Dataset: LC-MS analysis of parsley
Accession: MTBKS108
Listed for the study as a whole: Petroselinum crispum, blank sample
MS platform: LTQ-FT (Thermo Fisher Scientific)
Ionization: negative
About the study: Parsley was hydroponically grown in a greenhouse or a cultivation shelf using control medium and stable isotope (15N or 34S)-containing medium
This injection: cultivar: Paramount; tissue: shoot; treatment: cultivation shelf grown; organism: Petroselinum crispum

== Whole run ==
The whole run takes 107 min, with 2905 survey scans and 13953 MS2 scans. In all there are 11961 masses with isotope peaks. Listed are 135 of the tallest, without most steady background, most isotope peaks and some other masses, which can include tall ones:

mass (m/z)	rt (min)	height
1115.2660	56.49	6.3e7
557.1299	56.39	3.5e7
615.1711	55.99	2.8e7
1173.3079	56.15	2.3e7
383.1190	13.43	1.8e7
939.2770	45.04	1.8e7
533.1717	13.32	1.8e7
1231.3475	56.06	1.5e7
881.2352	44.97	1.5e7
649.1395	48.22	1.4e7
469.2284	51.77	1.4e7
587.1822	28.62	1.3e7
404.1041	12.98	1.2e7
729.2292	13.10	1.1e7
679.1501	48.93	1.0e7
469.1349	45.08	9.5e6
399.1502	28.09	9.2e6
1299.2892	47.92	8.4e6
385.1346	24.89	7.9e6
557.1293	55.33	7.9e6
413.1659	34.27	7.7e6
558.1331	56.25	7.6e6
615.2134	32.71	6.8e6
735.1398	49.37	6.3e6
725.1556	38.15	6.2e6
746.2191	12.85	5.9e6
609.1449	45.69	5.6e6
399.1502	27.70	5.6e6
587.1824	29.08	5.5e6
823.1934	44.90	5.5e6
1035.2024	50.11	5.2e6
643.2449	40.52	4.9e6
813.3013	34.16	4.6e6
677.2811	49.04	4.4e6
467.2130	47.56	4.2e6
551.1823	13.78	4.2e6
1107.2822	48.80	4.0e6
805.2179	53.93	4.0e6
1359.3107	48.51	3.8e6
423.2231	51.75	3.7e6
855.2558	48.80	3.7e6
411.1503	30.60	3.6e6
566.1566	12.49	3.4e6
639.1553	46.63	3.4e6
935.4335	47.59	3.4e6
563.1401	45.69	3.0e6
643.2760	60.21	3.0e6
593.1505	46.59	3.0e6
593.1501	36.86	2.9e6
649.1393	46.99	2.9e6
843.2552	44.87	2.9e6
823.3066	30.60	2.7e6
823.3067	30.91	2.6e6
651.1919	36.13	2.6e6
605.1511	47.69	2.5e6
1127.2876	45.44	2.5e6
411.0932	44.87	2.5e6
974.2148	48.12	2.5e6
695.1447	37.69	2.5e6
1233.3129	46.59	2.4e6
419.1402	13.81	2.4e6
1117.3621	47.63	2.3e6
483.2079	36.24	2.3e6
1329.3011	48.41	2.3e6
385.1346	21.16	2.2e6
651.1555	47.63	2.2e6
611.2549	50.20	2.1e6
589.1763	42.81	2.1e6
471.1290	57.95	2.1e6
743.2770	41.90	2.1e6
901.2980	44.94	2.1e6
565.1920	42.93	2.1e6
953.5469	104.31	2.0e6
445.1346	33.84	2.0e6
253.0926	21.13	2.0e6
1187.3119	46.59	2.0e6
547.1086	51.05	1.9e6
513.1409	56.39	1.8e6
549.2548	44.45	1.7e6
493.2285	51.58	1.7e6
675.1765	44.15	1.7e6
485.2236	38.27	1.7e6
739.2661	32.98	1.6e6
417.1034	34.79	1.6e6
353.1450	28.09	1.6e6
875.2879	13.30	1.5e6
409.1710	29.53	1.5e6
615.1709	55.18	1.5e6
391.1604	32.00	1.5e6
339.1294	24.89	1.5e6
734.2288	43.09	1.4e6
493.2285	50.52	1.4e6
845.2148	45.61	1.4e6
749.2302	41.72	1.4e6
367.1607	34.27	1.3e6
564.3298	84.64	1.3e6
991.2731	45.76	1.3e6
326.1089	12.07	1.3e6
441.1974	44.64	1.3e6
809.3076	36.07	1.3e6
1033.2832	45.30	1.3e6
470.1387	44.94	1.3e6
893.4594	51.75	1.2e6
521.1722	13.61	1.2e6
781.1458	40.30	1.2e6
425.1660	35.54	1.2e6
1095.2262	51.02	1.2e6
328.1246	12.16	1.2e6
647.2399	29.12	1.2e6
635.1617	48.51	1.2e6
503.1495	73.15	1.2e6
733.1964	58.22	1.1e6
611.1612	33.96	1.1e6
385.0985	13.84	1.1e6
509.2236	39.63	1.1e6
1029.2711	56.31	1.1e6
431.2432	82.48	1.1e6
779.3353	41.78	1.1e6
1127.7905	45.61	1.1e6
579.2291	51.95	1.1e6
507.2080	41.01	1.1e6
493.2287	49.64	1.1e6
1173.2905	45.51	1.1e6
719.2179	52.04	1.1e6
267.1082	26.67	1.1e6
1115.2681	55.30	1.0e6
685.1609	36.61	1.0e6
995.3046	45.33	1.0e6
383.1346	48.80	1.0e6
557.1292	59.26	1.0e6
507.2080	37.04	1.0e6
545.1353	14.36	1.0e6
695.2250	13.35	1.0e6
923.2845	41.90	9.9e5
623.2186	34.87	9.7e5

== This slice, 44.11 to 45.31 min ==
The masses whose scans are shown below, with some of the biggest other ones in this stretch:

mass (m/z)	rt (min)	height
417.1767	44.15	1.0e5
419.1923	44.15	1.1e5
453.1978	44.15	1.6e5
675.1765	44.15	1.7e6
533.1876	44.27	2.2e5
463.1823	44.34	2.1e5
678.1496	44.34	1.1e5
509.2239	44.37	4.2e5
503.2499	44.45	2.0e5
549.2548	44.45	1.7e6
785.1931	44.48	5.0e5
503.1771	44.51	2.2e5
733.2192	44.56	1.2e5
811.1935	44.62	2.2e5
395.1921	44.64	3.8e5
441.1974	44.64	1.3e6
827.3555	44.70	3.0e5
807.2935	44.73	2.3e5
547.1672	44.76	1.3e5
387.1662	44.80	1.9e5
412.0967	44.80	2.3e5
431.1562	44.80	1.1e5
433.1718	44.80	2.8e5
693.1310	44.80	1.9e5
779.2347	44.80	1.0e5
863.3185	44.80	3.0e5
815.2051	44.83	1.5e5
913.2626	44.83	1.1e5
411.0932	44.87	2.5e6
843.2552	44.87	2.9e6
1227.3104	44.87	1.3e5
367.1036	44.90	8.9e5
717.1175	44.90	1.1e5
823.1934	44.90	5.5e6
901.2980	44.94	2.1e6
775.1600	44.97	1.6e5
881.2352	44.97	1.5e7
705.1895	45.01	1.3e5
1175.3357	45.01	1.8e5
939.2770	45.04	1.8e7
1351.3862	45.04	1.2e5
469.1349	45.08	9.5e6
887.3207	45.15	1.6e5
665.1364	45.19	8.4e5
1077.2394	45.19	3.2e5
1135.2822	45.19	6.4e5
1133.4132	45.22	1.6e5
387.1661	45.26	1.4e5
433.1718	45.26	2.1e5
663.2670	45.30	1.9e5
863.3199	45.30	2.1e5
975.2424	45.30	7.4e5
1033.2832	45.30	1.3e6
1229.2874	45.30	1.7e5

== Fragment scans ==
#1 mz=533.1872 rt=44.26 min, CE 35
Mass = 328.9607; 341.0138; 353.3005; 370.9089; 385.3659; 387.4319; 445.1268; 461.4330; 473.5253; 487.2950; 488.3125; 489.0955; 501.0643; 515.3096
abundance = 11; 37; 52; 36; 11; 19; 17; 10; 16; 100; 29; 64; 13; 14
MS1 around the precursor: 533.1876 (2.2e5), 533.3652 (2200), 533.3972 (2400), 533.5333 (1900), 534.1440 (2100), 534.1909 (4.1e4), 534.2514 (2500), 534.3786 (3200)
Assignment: Ion formula probably C23H33O14-. Some main peaks are unassigned, so the spectrum may be mixed.

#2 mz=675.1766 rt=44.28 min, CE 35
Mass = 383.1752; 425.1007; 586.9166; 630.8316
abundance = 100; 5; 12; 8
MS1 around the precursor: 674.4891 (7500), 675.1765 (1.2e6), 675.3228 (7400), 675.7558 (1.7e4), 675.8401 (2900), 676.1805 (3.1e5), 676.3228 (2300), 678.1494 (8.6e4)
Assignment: Ion formula probably C28H35O19-. This ion alone may not settle the call.

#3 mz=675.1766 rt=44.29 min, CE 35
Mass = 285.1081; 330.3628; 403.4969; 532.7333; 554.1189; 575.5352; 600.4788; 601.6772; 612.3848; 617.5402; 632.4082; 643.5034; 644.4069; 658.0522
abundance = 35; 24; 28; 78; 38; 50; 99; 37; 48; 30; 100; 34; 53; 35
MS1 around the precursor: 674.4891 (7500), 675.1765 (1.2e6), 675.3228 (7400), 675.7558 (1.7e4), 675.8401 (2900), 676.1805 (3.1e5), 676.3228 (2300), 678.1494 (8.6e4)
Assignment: Ion formula probably C28H35O19-. This ion alone may not settle the call. Some main peaks are unassigned, so the spectrum may be mixed.

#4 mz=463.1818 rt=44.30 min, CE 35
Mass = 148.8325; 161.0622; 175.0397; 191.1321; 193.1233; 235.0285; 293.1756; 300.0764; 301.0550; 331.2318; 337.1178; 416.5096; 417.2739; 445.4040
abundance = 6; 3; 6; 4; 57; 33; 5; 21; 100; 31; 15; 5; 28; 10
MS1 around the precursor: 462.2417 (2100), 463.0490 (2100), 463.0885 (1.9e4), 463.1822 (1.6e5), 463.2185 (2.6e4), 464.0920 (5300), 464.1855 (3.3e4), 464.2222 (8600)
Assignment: Ion formula probably C20H31O12-.

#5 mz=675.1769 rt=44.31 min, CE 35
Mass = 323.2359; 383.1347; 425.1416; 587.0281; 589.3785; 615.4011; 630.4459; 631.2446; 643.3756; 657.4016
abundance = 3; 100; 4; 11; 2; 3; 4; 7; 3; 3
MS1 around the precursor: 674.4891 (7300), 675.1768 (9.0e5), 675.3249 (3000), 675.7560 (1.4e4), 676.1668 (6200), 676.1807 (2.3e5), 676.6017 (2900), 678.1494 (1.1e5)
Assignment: Ion formula probably C28H35O19-. This ion alone may not settle the call.
Peak assignments:
  383.1347: C18H23O9-

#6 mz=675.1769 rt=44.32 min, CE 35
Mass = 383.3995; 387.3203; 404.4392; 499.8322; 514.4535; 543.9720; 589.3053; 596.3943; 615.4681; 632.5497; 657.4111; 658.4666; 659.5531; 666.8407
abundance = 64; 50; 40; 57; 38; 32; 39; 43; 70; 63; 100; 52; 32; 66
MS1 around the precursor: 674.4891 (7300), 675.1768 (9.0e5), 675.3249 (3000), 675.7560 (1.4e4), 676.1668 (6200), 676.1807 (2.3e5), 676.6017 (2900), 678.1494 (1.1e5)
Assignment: Ion formula probably C28H35O19-. This ion alone may not settle the call. Some main peaks are unassigned, so the spectrum may be mixed.

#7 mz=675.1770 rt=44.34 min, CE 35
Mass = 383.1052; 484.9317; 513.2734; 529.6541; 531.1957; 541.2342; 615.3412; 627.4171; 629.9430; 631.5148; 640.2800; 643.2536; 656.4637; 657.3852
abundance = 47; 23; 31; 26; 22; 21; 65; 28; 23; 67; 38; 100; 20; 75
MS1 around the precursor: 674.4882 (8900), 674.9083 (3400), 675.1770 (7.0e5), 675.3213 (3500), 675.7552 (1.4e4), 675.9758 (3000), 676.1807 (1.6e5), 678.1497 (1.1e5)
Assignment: Ion formula probably C28H35O19-. This ion alone may not settle the call. Some main peaks are unassigned, so the spectrum may be mixed.

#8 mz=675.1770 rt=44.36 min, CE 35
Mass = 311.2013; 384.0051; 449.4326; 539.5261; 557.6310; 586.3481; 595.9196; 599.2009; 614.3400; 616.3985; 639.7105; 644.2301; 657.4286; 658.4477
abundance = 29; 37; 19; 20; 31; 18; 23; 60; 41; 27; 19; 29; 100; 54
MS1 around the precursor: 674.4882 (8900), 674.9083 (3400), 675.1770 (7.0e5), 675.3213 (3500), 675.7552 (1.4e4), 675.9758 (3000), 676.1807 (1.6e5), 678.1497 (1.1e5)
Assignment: Ion formula probably C28H35O19-. This ion alone may not settle the call. Some main peaks are unassigned, so the spectrum may be mixed.

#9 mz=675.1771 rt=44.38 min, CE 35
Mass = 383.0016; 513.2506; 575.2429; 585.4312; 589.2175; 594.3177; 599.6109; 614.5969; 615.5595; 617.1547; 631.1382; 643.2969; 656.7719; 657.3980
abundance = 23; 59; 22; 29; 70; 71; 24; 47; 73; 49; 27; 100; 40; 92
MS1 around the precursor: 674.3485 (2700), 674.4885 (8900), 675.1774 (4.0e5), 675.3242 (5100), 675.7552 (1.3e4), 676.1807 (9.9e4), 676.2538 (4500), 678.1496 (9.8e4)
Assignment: Ion formula probably C28H35O19-. This ion alone may not settle the call. Some main peaks are unassigned, so the spectrum may be mixed.

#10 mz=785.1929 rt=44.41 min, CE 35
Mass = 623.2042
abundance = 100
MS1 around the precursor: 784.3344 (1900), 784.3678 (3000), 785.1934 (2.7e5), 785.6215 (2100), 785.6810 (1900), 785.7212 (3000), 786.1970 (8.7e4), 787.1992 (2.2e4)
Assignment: Ion formula C37H37O19-; adduct and structure open. A better scan would help confirm this.

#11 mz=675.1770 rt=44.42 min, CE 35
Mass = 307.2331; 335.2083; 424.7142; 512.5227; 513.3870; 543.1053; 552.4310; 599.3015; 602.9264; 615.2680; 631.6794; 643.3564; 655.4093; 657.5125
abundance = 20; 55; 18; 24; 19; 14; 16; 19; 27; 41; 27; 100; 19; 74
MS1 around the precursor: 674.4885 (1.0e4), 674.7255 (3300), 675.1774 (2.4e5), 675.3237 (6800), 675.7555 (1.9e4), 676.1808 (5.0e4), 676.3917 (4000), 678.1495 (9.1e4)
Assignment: Ion formula probably C28H35O19-. This ion alone may not settle the call. Some main peaks are unassigned, so the spectrum may be mixed.

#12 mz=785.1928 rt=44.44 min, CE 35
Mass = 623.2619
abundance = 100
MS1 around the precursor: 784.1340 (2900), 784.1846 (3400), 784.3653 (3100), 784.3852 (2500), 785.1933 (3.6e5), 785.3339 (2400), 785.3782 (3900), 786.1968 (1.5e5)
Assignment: Ion formula C37H37O19-; adduct and structure open. A better scan would help confirm this. Some main peaks are unassigned, so the spectrum may be mixed.

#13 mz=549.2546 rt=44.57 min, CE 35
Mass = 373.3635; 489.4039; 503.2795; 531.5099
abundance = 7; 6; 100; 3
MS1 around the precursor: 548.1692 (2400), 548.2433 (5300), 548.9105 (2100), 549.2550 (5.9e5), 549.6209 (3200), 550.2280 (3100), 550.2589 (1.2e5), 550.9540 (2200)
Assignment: Candidate ion formulas, none certain: C33H36F3N2S-, score 0.38.

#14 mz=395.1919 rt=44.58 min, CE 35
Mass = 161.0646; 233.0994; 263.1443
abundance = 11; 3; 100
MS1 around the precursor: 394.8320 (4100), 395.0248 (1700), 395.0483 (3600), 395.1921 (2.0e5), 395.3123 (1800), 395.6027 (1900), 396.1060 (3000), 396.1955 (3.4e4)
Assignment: Ion formula probably C17H31O10-. A better scan would help confirm this. Some main peaks are unassigned, so the spectrum may be mixed.

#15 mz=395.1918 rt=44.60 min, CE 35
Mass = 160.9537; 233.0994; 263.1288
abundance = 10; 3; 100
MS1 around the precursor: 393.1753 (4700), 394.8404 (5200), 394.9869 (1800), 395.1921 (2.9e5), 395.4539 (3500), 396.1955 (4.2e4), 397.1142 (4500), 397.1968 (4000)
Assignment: Ion formula probably C17H31O10-. A better scan would help confirm this.
Peak assignments:
  263.1288: C15H19O4-
Chance of each structure for C17H32O10 [M-H]-:
  hexyl 6-O-pentopyranosylhexopyranoside, CCCCCCOC1OC(COC2OCC(O)C(O)C2O)C(O)C(O)C1O: 0.21
  CCCCCCOC1OC(COC2OCC(O)(CO)C2O)C(O)C(O)C1O: 0.03
  none of these: 0.76

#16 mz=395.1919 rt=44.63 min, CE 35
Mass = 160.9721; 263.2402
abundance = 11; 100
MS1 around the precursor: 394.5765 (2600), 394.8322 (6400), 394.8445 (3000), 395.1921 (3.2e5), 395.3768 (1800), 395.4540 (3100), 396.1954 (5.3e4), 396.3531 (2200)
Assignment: Ion formula probably C17H31O10-. A better scan would help confirm this. Some main peaks are unassigned, so the spectrum may be mixed.

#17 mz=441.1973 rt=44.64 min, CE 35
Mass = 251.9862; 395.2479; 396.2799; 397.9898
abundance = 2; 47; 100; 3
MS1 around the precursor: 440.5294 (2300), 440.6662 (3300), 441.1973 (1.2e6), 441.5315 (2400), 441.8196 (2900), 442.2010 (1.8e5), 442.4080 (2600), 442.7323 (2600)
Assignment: Ion formula probably C18H33O12-. This ion alone may not settle the call. Some main peaks are unassigned, so the spectrum may be mixed.

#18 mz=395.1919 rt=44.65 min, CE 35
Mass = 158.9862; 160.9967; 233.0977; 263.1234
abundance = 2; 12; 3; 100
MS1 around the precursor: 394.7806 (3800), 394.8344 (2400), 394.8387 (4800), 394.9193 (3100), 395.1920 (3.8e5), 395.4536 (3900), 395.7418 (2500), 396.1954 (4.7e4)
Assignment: Ion formula probably C17H31O10-. A better scan would help confirm this. Some main peaks are unassigned, so the spectrum may be mixed.

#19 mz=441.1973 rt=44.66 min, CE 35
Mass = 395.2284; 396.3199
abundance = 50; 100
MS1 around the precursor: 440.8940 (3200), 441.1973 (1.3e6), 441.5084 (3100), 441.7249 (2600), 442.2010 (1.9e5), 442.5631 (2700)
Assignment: Ion formula probably C18H33O12-. This ion alone may not settle the call. Some main peaks are unassigned, so the spectrum may be mixed.

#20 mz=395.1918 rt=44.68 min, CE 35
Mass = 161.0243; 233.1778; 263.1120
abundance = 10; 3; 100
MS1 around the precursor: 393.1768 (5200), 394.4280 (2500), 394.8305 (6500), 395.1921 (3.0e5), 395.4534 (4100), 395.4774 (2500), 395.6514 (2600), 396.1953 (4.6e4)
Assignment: Ion formula probably C17H31O10-. A better scan would help confirm this.

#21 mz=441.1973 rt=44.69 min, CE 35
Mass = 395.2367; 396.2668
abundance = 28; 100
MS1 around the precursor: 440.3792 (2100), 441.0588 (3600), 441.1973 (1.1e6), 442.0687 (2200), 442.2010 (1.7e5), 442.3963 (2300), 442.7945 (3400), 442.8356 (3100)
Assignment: Ion formula probably C18H33O12-. This ion alone may not settle the call. Some main peaks are unassigned, so the spectrum may be mixed.

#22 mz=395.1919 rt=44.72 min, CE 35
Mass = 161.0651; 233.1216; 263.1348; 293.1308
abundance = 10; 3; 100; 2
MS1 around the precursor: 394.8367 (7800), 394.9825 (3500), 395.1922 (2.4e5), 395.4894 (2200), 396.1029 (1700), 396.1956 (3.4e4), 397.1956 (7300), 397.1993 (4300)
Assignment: Ion formula probably C17H31O10-. A better scan would help confirm this.

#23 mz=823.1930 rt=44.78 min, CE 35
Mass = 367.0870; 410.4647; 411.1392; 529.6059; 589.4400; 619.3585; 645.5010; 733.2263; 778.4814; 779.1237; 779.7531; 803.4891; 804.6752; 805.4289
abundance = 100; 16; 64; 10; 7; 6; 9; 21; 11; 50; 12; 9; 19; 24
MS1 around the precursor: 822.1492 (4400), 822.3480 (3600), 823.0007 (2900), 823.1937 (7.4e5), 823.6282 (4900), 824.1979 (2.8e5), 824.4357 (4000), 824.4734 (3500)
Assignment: Ion formula probably C36H39O22-.
Peak assignments:
  411.1392: C30H19O2-
  367.0870: C13H19O12-

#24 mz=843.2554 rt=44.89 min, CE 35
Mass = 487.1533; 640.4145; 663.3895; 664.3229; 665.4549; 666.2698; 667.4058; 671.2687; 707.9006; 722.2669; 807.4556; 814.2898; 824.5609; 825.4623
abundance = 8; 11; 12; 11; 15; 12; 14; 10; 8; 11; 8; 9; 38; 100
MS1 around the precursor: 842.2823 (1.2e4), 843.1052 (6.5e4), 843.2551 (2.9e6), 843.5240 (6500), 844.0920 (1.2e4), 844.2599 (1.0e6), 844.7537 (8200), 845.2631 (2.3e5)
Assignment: Ion formula probably C37H47O22-. Some main peaks are unassigned, so the spectrum may be mixed.

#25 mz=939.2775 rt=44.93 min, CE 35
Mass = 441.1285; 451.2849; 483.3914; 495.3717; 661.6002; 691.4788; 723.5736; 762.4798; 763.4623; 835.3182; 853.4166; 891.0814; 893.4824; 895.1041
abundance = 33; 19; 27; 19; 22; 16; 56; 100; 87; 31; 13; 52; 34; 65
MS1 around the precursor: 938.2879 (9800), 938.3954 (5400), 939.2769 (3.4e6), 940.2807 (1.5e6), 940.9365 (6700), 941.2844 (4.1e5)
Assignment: Ion formula probably C42H51O24-. A better scan would help confirm this. Some main peaks are unassigned, so the spectrum may be mixed.

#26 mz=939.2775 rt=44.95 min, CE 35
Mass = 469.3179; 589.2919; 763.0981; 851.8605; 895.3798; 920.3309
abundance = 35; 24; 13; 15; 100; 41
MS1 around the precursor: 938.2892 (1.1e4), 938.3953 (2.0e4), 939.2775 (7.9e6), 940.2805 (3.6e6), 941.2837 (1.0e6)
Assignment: Ion formula probably C42H51O24-. A better scan would help confirm this. Some main peaks are unassigned, so the spectrum may be mixed.

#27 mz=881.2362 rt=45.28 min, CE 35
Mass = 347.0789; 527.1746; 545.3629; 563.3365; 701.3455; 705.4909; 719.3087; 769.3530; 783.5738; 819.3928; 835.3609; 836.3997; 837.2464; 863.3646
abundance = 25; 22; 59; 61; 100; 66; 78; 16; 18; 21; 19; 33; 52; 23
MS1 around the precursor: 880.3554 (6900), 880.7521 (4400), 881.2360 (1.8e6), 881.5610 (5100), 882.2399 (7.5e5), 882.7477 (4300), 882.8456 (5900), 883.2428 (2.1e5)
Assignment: Ion formula probably C39H45O23-. Some main peaks are unassigned, so the spectrum may be mixed.

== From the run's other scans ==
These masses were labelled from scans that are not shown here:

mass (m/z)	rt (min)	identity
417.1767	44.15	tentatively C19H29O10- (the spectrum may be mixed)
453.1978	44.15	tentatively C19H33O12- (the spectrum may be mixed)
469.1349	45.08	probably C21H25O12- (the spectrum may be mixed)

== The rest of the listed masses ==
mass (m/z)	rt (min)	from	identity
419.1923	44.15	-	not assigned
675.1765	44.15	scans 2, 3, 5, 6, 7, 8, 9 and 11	tentatively C28H35O19-
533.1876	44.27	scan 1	tentatively C23H33O14- (the spectrum may be mixed)
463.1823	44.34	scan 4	tentatively C20H31O12-
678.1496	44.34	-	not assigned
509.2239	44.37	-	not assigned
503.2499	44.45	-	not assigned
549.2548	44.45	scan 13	not assigned
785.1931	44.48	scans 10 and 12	probably C37H37O19-
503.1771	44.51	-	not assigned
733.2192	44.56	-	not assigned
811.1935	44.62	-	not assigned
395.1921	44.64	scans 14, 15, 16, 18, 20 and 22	tentatively C17H31O10- (the spectrum may be mixed)
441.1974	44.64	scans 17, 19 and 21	tentatively C18H33O12- (the spectrum may be mixed)
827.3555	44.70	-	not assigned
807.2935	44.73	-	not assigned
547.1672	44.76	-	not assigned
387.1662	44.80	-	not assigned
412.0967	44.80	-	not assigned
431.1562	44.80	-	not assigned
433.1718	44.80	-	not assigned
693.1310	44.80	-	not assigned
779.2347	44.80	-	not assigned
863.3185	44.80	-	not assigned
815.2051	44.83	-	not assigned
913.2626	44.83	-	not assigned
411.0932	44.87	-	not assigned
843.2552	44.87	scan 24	tentatively C37H47O22- (the spectrum may be mixed)
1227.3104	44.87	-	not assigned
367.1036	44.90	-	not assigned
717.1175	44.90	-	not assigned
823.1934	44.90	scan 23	tentatively C36H39O22-
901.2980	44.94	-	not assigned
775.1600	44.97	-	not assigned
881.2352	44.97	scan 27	tentatively C39H45O23- (the spectrum may be mixed)
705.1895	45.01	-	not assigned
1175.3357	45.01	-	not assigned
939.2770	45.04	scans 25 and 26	tentatively C42H51O24- (the spectrum may be mixed)
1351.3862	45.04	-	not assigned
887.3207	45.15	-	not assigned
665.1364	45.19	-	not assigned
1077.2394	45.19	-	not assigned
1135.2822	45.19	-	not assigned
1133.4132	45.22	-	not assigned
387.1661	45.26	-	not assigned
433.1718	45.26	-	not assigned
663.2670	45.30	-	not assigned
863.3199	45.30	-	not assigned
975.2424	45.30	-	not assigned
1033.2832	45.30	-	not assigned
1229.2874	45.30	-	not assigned